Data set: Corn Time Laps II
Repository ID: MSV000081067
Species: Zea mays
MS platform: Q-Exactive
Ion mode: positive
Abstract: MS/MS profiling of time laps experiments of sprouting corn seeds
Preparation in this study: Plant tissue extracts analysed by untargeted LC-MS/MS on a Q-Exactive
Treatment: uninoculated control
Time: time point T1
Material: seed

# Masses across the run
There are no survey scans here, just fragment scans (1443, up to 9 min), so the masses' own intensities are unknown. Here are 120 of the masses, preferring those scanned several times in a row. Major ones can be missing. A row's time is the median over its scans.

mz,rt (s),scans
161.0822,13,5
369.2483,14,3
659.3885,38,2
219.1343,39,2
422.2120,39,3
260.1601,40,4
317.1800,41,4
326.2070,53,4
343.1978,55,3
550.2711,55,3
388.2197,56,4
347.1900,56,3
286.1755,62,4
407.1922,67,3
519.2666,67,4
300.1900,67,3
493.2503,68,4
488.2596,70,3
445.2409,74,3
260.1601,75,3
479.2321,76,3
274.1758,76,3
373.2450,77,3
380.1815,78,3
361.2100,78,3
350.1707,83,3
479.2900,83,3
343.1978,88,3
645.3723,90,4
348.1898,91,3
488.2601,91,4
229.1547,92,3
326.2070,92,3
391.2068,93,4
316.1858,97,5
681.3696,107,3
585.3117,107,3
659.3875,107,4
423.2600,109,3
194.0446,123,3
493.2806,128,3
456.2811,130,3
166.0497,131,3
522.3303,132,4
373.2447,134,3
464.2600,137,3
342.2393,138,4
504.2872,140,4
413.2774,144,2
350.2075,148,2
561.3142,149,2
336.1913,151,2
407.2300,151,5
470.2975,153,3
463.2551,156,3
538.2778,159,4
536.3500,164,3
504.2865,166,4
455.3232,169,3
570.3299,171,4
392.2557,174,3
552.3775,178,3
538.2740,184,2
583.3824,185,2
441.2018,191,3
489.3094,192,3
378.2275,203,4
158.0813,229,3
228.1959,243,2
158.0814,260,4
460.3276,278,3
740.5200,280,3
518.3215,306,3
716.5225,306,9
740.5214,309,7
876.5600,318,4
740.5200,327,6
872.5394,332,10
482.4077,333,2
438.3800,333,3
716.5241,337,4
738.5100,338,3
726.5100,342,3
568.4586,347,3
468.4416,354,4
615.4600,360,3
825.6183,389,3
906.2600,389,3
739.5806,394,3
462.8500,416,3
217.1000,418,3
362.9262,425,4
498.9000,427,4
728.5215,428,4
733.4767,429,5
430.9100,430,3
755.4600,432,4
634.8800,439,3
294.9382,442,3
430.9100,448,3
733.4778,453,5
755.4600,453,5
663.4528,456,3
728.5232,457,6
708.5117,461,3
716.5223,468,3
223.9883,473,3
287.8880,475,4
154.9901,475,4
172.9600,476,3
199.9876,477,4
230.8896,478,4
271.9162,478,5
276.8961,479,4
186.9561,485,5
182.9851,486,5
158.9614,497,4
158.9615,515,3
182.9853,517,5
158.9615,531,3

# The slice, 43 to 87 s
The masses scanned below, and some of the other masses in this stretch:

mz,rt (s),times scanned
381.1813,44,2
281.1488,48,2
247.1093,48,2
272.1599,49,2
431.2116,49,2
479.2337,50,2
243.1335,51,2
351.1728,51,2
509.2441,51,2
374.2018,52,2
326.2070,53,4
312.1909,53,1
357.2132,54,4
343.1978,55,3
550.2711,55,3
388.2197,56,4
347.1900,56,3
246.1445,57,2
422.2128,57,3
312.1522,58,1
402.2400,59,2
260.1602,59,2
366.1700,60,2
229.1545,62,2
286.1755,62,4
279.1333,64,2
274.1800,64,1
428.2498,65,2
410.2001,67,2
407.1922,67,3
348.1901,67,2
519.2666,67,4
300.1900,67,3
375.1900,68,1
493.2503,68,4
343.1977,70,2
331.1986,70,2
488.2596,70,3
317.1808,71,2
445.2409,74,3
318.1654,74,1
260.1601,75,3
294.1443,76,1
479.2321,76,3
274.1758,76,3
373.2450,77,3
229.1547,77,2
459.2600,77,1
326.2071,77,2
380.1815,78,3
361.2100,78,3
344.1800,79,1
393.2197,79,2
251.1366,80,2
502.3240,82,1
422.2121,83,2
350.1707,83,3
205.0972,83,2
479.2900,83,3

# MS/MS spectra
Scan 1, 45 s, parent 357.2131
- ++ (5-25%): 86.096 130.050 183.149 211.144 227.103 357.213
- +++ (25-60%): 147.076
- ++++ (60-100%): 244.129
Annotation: [M+H]+ of C16H28N4O5; a weak lead is Ile-Pro-Gln, CCC(C)C(N)C(=O)N1CCCC1C(=O)NC(CCC(N)=O)C(=O)O or something close to it. (p = 0.53).
Peak formulas, by exact mass: 86.096 C5H12N+; 130.050 C5H8NO3+; 147.076 C5H11N2O3+; 183.149 C10H19N2O+; 211.144 C11H19N2O2+; 227.103 C10H15N2O4+; 244.129 C10H18N3O4+; 357.213 C16H29N4O5+ precursor
Chance of each structure for C16H28N4O5 [M+H]+: 0.38 Ile-Pro-Gln, CCC(C)C(N)C(=O)N1CCCC1C(=O)NC(CCC(N)=O)C(=O)O; 0.20 Leu-Pro-Gln, CC(C)CC(N)C(=O)N1CCCC1C(=O)NC(CCC(N)=O)C(=O)O; 0.42 none of these

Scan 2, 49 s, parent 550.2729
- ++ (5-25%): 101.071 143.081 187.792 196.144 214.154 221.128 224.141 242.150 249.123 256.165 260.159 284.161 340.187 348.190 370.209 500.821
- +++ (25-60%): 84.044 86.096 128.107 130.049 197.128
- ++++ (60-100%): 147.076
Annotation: Ion formula probably C22H40N5O11+. (p = 0.59).
Peak formulas, by exact mass: 84.044 C4H6NO+; 86.096 C5H12N+; 101.071 C4H9N2O+; 128.107 C7H14NO+; 130.049 C5H8NO3+; 143.081 C6H11N2O2+; 147.076 C5H11N2O3+; 196.144 C10H18N3O+; 197.128 C10H17N2O2+; 214.154 C10H20N3O2+; 221.128 C12H17N2O2+; 242.150 C11H20N3O3+; 249.123 C13H17N2O3+; 256.165 C12H22N3O3+; 284.161 C13H22N3O4+; 340.187 C16H26N3O5+; 370.209 C16H28N5O5+

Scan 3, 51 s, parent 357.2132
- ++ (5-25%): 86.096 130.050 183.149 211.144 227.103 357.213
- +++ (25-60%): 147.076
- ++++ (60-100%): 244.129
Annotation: [M+H]+ of C16H28N4O5; a weak lead is Ile-Pro-Gln, CCC(C)C(N)C(=O)N1CCCC1C(=O)NC(CCC(N)=O)C(=O)O or something close to it. (p = 0.53).
Peak formulas, by exact mass: 86.096 C5H12N+; 130.050 C5H8NO3+; 147.076 C5H11N2O3+; 183.149 C10H19N2O+; 211.144 C11H19N2O2+; 227.103 C10H15N2O4+; 244.129 C10H18N3O4+; 357.213 C16H29N4O5+ precursor
Chance of each structure for C16H28N4O5 [M+H]+: 0.38 Ile-Pro-Gln, CCC(C)C(N)C(=O)N1CCCC1C(=O)NC(CCC(N)=O)C(=O)O; 0.20 Leu-Pro-Gln, CC(C)CC(N)C(=O)N1CCCC1C(=O)NC(CCC(N)=O)C(=O)O; 0.42 none of these

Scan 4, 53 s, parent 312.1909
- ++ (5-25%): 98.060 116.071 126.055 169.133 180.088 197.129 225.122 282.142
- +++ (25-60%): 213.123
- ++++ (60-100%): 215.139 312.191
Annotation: Likely Pro-Pro-Val, CC(C)C(NC(=O)C1CCCN1C(=O)C1CCCN1)C(=O)O or a close isomer (C15H25N3O4, [M+H]+). (p = 0.71).
Peak formulas, by exact mass: 98.060 C5H8NO+; 116.071 C5H10NO2+; 126.055 C6H8NO2+; 169.133 C9H17N2O+; 197.129 C10H17N2O2+; 213.123 C10H17N2O3+; 215.139 C10H19N2O3+; 312.191 C15H26N3O4+ precursor

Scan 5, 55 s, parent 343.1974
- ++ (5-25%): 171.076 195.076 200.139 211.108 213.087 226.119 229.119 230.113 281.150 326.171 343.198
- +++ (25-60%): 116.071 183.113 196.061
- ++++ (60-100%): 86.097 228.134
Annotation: [M+H]+ of C15H26N4O5; a weak lead is Leu-Asn-Pro, CC(C)CC(N)C(=O)NC(CC(N)=O)C(=O)N1CCCC1C(=O)O or something close to it. (p = 0.54). Likely class: Polypeptides.
Peak formulas, by exact mass: 86.097 C5H12N+; 116.071 C5H10NO2+; 171.076 C7H11N2O3+; 183.113 C9H15N2O2+; 195.076 C9H11N2O3+; 196.061 C9H10NO4+; 200.139 C9H18N3O2+; 211.108 C10H15N2O3+; 213.087 C9H13N2O4+; 226.119 C10H16N3O3+; 228.134 C10H18N3O3+; 229.119 C10H17N2O4+; 230.113 C9H16N3O4+; 281.150 C14H21N2O4+; 326.171 C15H24N3O5+; 343.198 C15H27N4O5+ precursor

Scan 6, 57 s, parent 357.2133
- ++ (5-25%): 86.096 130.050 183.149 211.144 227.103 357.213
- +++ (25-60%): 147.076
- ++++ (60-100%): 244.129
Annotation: [M+H]+ of C16H28N4O5; a weak lead is Ile-Pro-Gln, CCC(C)C(N)C(=O)N1CCCC1C(=O)NC(CCC(N)=O)C(=O)O or something close to it. (p = 0.53).
Peak formulas, by exact mass: 86.096 C5H12N+; 130.050 C5H8NO3+; 147.076 C5H11N2O3+; 183.149 C10H19N2O+; 211.144 C11H19N2O2+; 227.103 C10H15N2O4+; 244.129 C10H18N3O4+; 357.213 C16H29N4O5+ precursor
Chance of each structure for C16H28N4O5 [M+H]+: 0.38 Ile-Pro-Gln, CCC(C)C(N)C(=O)N1CCCC1C(=O)NC(CCC(N)=O)C(=O)O; 0.20 Leu-Pro-Gln, CC(C)CC(N)C(=O)N1CCCC1C(=O)NC(CCC(N)=O)C(=O)O; 0.42 none of these

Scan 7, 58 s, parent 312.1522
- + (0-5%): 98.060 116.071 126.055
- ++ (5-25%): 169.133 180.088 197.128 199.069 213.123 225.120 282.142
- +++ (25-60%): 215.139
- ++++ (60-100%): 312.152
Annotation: Ion formula probably C12H23N3NaO5+. Another ion of the same compound would help confirm this. (p = 0.51).
Peak formulas, by exact mass: 98.060 C5H8NO+; 116.071 C5H10NO2+; 126.055 C6H8NO2+; 169.133 C9H17N2O+; 197.128 C10H17N2O2+; 199.069 C6H12N2NaO4+; 213.123 C10H17N2O3+; 215.139 C10H19N2O3+; 225.120 C9H18N2NaO3+; 282.142 C11H21N3NaO4+; 312.152 C12H23N3NaO5+ precursor

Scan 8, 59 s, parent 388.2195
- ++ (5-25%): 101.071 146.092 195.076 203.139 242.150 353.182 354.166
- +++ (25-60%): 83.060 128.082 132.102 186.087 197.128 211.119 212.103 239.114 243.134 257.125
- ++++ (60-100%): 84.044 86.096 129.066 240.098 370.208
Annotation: Likely formula C16H29N5O6 ([M+H]+, ion C16H30N5O6+). (p = 1.00).
Peak formulas, by exact mass: 83.060 C4H7N2+; 84.044 C4H6NO+; 86.096 C5H12N+; 101.071 C4H9N2O+; 128.082 C5H10N3O+; 129.066 C5H9N2O2+; 132.102 C6H14NO2+; 146.092 C5H12N3O2+; 186.087 C7H12N3O3+; 195.076 C9H11N2O3+; 197.128 C10H17N2O2+; 203.139 C9H19N2O3+; 211.119 C9H15N4O2+; 212.103 C9H14N3O3+; 239.114 C10H15N4O3+; 240.098 C10H14N3O4+; 242.150 C11H20N3O3+; 243.134 C11H19N2O4+; 257.125 C10H17N4O4+; 353.182 C16H25N4O5+; 370.208 C16H28N5O5+
Chance of each structure for C16H29N5O6 [M+H]+: 0.28 Gln-Gln-Leu, CC(C)CC(NC(=O)C(CCC(N)=O)NC(=O)C(N)CCC(N)=O)C(=O)O; 0.15 Gln-Gln-Ile, CCC(C)C(NC(=O)C(CCC(N)=O)NC(=O)C(N)CCC(N)=O)C(=O)O; 0.57 none of these

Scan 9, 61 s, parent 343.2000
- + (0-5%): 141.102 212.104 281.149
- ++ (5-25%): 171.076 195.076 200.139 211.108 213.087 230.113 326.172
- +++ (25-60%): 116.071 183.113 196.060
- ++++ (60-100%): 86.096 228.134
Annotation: [M+H]+ of C15H26N4O5; a weak lead is Leu-Asn-Pro, CC(C)CC(N)C(=O)NC(CC(N)=O)C(=O)N1CCCC1C(=O)O or something close to it. (p = 0.54). Likely class: Polypeptides.
Peak formulas, by exact mass: 86.096 C5H12N+; 116.071 C5H10NO2+; 141.102 C7H13N2O+; 171.076 C7H11N2O3+; 183.113 C9H15N2O2+; 195.076 C9H11N2O3+; 196.060 C9H10NO4+; 200.139 C9H18N3O2+; 211.108 C10H15N2O3+; 212.104 C9H14N3O3+; 213.087 C9H13N2O4+; 228.134 C10H18N3O3+; 230.113 C9H16N3O4+; 281.149 C14H21N2O4+; 326.172 C15H24N3O5+

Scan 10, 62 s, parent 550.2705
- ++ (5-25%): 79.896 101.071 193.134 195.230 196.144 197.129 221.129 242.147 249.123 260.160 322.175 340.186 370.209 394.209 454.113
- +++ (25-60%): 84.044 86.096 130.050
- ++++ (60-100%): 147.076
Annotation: Ion formula probably C22H40N5O11+. (p = 0.59).
Peak formulas, by exact mass: 84.044 C4H6NO+; 86.096 C5H12N+; 101.071 C4H9N2O+; 130.050 C5H8NO3+; 147.076 C5H11N2O3+; 193.134 C11H17N2O+; 196.144 C10H18N3O+; 197.129 C10H17N2O2+; 221.129 C12H17N2O2+; 242.147 C6H20N5O5+; 249.123 C13H17N2O3+; 260.160 C11H22N3O4+; 322.175 C16H24N3O4+; 340.186 C16H26N3O5+; 370.209 C16H28N5O5+

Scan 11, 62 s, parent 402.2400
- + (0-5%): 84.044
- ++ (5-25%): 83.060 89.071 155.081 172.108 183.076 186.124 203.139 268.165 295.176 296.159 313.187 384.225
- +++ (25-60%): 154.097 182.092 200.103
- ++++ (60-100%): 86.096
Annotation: Fragments with one fitting formula: 154.097 C7H12N3O+, 89.071 C3H9N2O+, 86.096 C5H12N+, 83.060 C4H7N2+. Commonly read as 86.096 (leucine or isoleucine immonium), though other structures fit. Candidate ion formulas, none certain: C22H32N3O4+, score 0.21. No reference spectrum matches.

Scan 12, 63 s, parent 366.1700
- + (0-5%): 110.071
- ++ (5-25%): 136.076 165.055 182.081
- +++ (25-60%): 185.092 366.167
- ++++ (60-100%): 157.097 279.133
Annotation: Candidate ion formulas, none certain: C14H28N3O6S+, score 0.09. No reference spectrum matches.

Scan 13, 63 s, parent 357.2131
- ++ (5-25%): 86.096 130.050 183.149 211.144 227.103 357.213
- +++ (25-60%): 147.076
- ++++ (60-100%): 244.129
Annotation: [M+H]+ of C16H28N4O5; a weak lead is Ile-Pro-Gln, CCC(C)C(N)C(=O)N1CCCC1C(=O)NC(CCC(N)=O)C(=O)O or something close to it. (p = 0.50).
Peak formulas, by exact mass: 86.096 C5H12N+; 130.050 C5H8NO3+; 147.076 C5H11N2O3+; 183.149 C10H19N2O+; 211.144 C11H19N2O2+; 227.103 C10H15N2O4+; 244.129 C10H18N3O4+; 357.213 C16H29N4O5+ precursor
Chance of each structure for C16H28N4O5 [M+H]+: 0.12 Ile-Pro-Gln, CCC(C)C(N)C(=O)N1CCCC1C(=O)NC(CCC(N)=O)C(=O)O; 0.12 Leu-Pro-Gln, CC(C)CC(N)C(=O)N1CCCC1C(=O)NC(CCC(N)=O)C(=O)O; 0.76 none of these

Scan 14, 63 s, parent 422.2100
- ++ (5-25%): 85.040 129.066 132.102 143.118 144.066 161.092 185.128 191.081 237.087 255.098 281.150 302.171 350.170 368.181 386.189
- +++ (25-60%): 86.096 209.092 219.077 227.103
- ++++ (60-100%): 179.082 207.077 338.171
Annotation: Fragments with one fitting formula: 161.092 C6H13N2O3+, 144.066 C6H10NO3+, 132.102 C6H14NO2+, 129.066 C5H9N2O2+, 86.096 C5H12N+, 85.040 C3H5N2O+. Commonly read as 86.096 (leucine or isoleucine immonium), though other structures fit. No formula scored well. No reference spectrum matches.

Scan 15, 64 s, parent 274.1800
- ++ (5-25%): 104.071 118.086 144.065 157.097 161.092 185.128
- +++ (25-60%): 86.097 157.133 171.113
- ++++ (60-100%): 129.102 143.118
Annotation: Fragments with one fitting formula: 118.086 C5H12NO2+, 104.071 C4H10NO2+, 86.097 C5H12N+. Commonly read as 86.097 (leucine or isoleucine immonium), though other structures fit. No formula scored well. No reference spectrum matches.

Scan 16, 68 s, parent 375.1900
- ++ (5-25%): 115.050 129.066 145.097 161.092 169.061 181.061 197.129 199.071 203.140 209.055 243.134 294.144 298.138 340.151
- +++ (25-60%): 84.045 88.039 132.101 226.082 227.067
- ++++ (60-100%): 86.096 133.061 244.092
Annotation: [M+H]+ of C15H26N4O7; a weak lead is Asp-Gln-Ile, CCC(C)C(NC(=O)C(CCC(N)=O)NC(=O)C(N)CC(=O)O)C(=O)O or something close to it. (p = 0.51).
Peak formulas, by exact mass: 84.045 C4H6NO+; 86.096 C5H12N+; 88.039 C3H6NO2+; 115.050 C4H7N2O2+; 129.066 C5H9N2O2+; 132.101 C6H14NO2+; 133.061 C4H9N2O3+; 145.097 C6H13N2O2+; 161.092 C6H13N2O3+; 169.061 C7H9N2O3+; 181.061 C8H9N2O3+; 197.129 C10H17N2O2+; 199.071 C8H11N2O4+; 203.140 C9H19N2O3+; 226.082 C9H12N3O4+; 227.067 C9H11N2O5+; 243.134 C11H19N2O4+; 244.092 C9H14N3O5+; 294.144 C14H20N3O4+; 340.151 C15H22N3O6+

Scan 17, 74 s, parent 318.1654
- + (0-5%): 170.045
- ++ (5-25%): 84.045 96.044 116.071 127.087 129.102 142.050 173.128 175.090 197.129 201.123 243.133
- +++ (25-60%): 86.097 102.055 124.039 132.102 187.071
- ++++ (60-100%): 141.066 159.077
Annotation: [M+H]+ of C13H23N3O6; a weak lead is Gly-Glu-Leu, CC(C)CC(NC(=O)C(CCC(=O)O)NC(=O)CN)C(=O)O or something close to it. (p = 0.51). Likely class: Carboxylic acids and derivatives.
Peak formulas, by exact mass: 84.045 C4H6NO+; 86.097 C5H12N+; 96.044 C5H6NO+; 102.055 C4H8NO2+; 116.071 C5H10NO2+; 124.039 C6H6NO2+; 127.087 C6H11N2O+; 129.102 C6H13N2O+; 132.102 C6H14NO2+; 141.066 C6H9N2O2+; 142.050 C6H8NO3+; 159.077 C6H11N2O3+; 170.045 C7H8NO4+; 173.128 C8H17N2O2+; 187.071 C7H11N2O4+; 197.129 C10H17N2O2+; 201.123 C9H17N2O3+; 243.133 C11H19N2O4+
Chance of each structure for C13H23N3O6 [M+H]+: 0.33 Gly-Glu-Leu, CC(C)CC(NC(=O)C(CCC(=O)O)NC(=O)CN)C(=O)O; 0.09 Gly-Glu-Ile, CCC(C)C(NC(=O)C(CCC(=O)O)NC(=O)CN)C(=O)O; 0.58 none of these

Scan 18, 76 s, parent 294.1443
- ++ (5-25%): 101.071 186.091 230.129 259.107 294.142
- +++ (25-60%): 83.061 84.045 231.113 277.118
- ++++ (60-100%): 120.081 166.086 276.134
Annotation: [M+H]+ of C14H19N3O4; a weak lead is Gln-Phe, NC(=O)CCC(N)C(=O)NC(Cc1ccccc1)C(=O)O or something close to it. (p = 0.69). Likely class: Carboxylic acids and derivatives.
Peak formulas, by exact mass: 83.061 C4H7N2+; 84.045 C4H6NO+; 101.071 C4H9N2O+; 120.081 C8H10N+; 166.086 C9H12NO2+; 186.091 C12H12NO+; 230.129 C13H16N3O+; 231.113 C13H15N2O2+; 259.107 C14H15N2O3+; 276.134 C14H18N3O3+; 277.118 C14H17N2O4+; 294.142 C14H20N3O4+ precursor

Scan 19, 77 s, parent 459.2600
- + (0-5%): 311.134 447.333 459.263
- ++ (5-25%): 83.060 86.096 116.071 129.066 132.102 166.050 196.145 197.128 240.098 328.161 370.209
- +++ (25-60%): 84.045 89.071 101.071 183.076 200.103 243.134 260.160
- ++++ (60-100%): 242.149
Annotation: Fragments with one fitting formula: 129.066 C5H9N2O2+, 116.071 C5H10NO2+, 101.071 C4H9N2O+, 89.071 C3H9N2O+, 86.096 C5H12N+, 84.045 C4H6NO+, 83.060 C4H7N2+. Commonly read as 86.096 (leucine or isoleucine immonium), 84.045 (glutamate or glutamine fragment), though other structures fit. Candidate ion formulas, none certain: C24H35N4O5+, score 0.18. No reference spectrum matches.

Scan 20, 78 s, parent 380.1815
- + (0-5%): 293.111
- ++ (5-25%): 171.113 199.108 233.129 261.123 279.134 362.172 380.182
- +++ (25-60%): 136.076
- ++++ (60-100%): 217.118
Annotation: Likely Tyr-Pro-Thr, CC(O)C(NC(=O)C1CCCN1C(=O)C(N)Cc1ccc(O)cc1)C(=O)O or a close isomer (C18H25N3O6, [M+H]+). (p = 0.73).
Peak formulas, by exact mass: 136.076 C8H10NO+; 171.113 C8H15N2O2+; 199.108 C9H15N2O3+; 217.118 C9H17N2O4+; 233.129 C13H17N2O2+; 261.123 C14H17N2O3+; 279.134 C14H19N2O4+; 362.172 C18H24N3O5+; 380.182 C18H26N3O6+ precursor

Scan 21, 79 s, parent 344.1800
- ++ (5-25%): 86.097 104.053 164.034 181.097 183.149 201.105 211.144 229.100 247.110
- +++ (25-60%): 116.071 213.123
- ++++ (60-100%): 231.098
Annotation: Fragments with one fitting formula: 116.071 C5H10NO2+, 86.097 C5H12N+. Commonly read as 86.097 (leucine or isoleucine immonium), though other structures fit. No formula scored well. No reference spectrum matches.

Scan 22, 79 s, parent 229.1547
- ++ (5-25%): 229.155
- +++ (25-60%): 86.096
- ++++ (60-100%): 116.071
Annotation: Likely formula C11H20N2O3 ([M+H]+, ion C11H21N2O3+). (p = 0.99).
Peak formulas, by exact mass: 86.096 C5H12N+; 116.071 C5H10NO2+; 229.155 C11H21N2O3+ precursor
Chance of each structure for C11H20N2O3 [M+H]+: 0.29 H-Ile-Pro-OH, CCC(C)C(N)C(=O)N1CCCC1C(=O)O; 0.17 Leucylproline, CC(C)CC(N)C(=O)N1CCCC1C(=O)O; 0.54 none of these

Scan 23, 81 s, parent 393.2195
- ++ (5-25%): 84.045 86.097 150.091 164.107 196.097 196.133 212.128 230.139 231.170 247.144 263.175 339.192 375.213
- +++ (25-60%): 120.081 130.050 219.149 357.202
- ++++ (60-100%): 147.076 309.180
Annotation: Fragments with one fitting formula: 164.107 C10H14NO+, 150.091 C9H12NO+, 147.076 C5H11N2O3+, 130.050 C5H8NO3+, 120.081 C8H10N+, 86.097 C5H12N+, 84.045 C4H6NO+. Commonly read as 120.081 (phenylalanine immonium), 86.097 (leucine or isoleucine immonium), though other structures fit. No formula scored well. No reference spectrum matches.

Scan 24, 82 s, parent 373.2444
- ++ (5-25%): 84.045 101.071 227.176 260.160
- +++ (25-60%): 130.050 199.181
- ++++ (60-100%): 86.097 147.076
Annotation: Likely formula C17H32N4O5 ([M+H]+, ion C17H33N4O5+). (p = 1.00).
Peak formulas, by exact mass: 84.045 C4H6NO+; 86.097 C5H12N+; 101.071 C4H9N2O+; 130.050 C5H8NO3+; 147.076 C5H11N2O3+; 199.181 C11H23N2O+; 227.176 C12H23N2O2+; 260.160 C11H22N3O4+
Chance of each structure for C17H32N4O5 [M+H]+: 0.12 Leu-Leu-Gln, CC(C)CC(N)C(=O)NC(CC(C)C)C(=O)NC(CCC(N)=O)C(=O)O; 0.09 Ile-Ile-Gln, CCC(C)C(N)C(=O)NC(C(=O)NC(CCC(N)=O)C(=O)O)C(C)CC; 0.08 Leu-Ile-Gln, CCC(C)C(NC(=O)C(N)CC(C)C)C(=O)NC(CCC(N)=O)C(=O)O; 0.07 Ile-Leu-Gln, CCC(C)C(N)C(=O)NC(CC(C)C)C(=O)NC(CCC(N)=O)C(=O)O; 0.64 none of these

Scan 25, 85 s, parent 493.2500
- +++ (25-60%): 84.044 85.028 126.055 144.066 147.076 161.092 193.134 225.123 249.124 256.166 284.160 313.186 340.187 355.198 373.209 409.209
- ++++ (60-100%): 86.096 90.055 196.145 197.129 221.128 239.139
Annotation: Likely formula C20H36N4O10 ([M+H]+, ion C20H37N4O10+). (p = 0.76).
Peak formulas, by exact mass: 84.044 C4H6NO+; 85.028 C4H5O2+; 86.096 C5H12N+; 90.055 C3H8NO2+; 126.055 C6H8NO2+; 144.066 C6H10NO3+; 147.076 C5H11N2O3+; 161.092 C6H13N2O3+; 193.134 C11H17N2O+; 196.145 C10H18N3O+; 197.129 C10H17N2O2+; 221.128 C12H17N2O2+; 225.123 C11H17N2O3+; 239.139 C12H19N2O3+; 249.124 C13H17N2O3+; 256.166 C12H22N3O3+; 284.160 C13H22N3O4+; 340.187 C16H26N3O5+

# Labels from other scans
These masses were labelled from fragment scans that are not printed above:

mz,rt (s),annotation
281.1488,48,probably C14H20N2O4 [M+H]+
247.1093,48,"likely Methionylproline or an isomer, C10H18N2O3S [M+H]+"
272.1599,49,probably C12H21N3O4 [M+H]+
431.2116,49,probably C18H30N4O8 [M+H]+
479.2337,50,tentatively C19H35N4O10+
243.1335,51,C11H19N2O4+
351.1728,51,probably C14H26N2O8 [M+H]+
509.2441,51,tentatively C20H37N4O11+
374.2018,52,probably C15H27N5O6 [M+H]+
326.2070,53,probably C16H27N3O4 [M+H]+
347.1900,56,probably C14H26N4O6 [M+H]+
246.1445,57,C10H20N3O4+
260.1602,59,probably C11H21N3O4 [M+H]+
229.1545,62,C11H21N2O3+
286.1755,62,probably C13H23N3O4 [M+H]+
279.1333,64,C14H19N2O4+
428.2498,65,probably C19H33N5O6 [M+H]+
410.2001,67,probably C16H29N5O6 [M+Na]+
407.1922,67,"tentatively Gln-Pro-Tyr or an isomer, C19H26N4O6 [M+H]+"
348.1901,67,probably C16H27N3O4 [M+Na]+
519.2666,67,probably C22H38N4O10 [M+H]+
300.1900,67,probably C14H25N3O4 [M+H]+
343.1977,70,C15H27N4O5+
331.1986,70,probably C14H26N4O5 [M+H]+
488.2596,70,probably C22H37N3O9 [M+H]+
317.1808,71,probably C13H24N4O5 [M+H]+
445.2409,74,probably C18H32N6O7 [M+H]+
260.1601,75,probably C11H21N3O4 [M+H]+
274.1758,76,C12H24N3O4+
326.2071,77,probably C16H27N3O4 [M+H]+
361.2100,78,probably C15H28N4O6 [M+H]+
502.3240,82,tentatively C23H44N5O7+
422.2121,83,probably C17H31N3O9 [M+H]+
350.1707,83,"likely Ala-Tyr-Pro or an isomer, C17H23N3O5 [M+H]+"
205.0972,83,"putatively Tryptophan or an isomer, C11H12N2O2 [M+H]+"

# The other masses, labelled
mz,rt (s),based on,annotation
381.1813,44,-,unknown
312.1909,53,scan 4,"likely Pro-Pro-Val or an isomer, C15H25N3O4 [M+H]+"
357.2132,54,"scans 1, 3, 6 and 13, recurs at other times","tentatively Ile-Pro-Gln or an isomer, C16H28N4O5 [M+H]+ (perhaps background, or a peak's tail)"
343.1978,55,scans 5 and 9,"tentatively Leu-Asn-Pro or an isomer, C15H26N4O5 [M+H]+"
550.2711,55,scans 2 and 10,tentatively C22H40N5O11+
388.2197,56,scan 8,probably C16H29N5O6 [M+H]+
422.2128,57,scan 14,unknown
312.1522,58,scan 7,tentatively C12H23N3NaO5+
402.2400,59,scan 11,unknown
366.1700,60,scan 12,unknown
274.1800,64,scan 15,unknown
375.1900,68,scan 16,"tentatively Asp-Gln-Ile or an isomer, C15H26N4O7 [M+H]+"
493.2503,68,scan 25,probably C20H36N4O10 [M+H]+
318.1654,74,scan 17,"tentatively Gly-Glu-Leu or an isomer, C13H23N3O6 [M+H]+"
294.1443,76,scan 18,"tentatively Gln-Phe or an isomer, C14H19N3O4 [M+H]+"
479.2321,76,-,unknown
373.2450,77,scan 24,probably C17H32N4O5 [M+H]+
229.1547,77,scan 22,probably C11H20N2O3 [M+H]+
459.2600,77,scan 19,unknown
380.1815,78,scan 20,"likely Tyr-Pro-Thr or an isomer, C18H25N3O6 [M+H]+"
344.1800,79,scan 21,unknown
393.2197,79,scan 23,unknown
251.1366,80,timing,probably [M+Na]+ of the molecule that gives 229.1547 (C11H20N2O3)
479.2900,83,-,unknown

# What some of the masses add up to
- At 77 s, 2 masses probably come from one molecule, C11H20N2O3: 229.1547 [M+H]+ and 251.1366 [M+Na]+.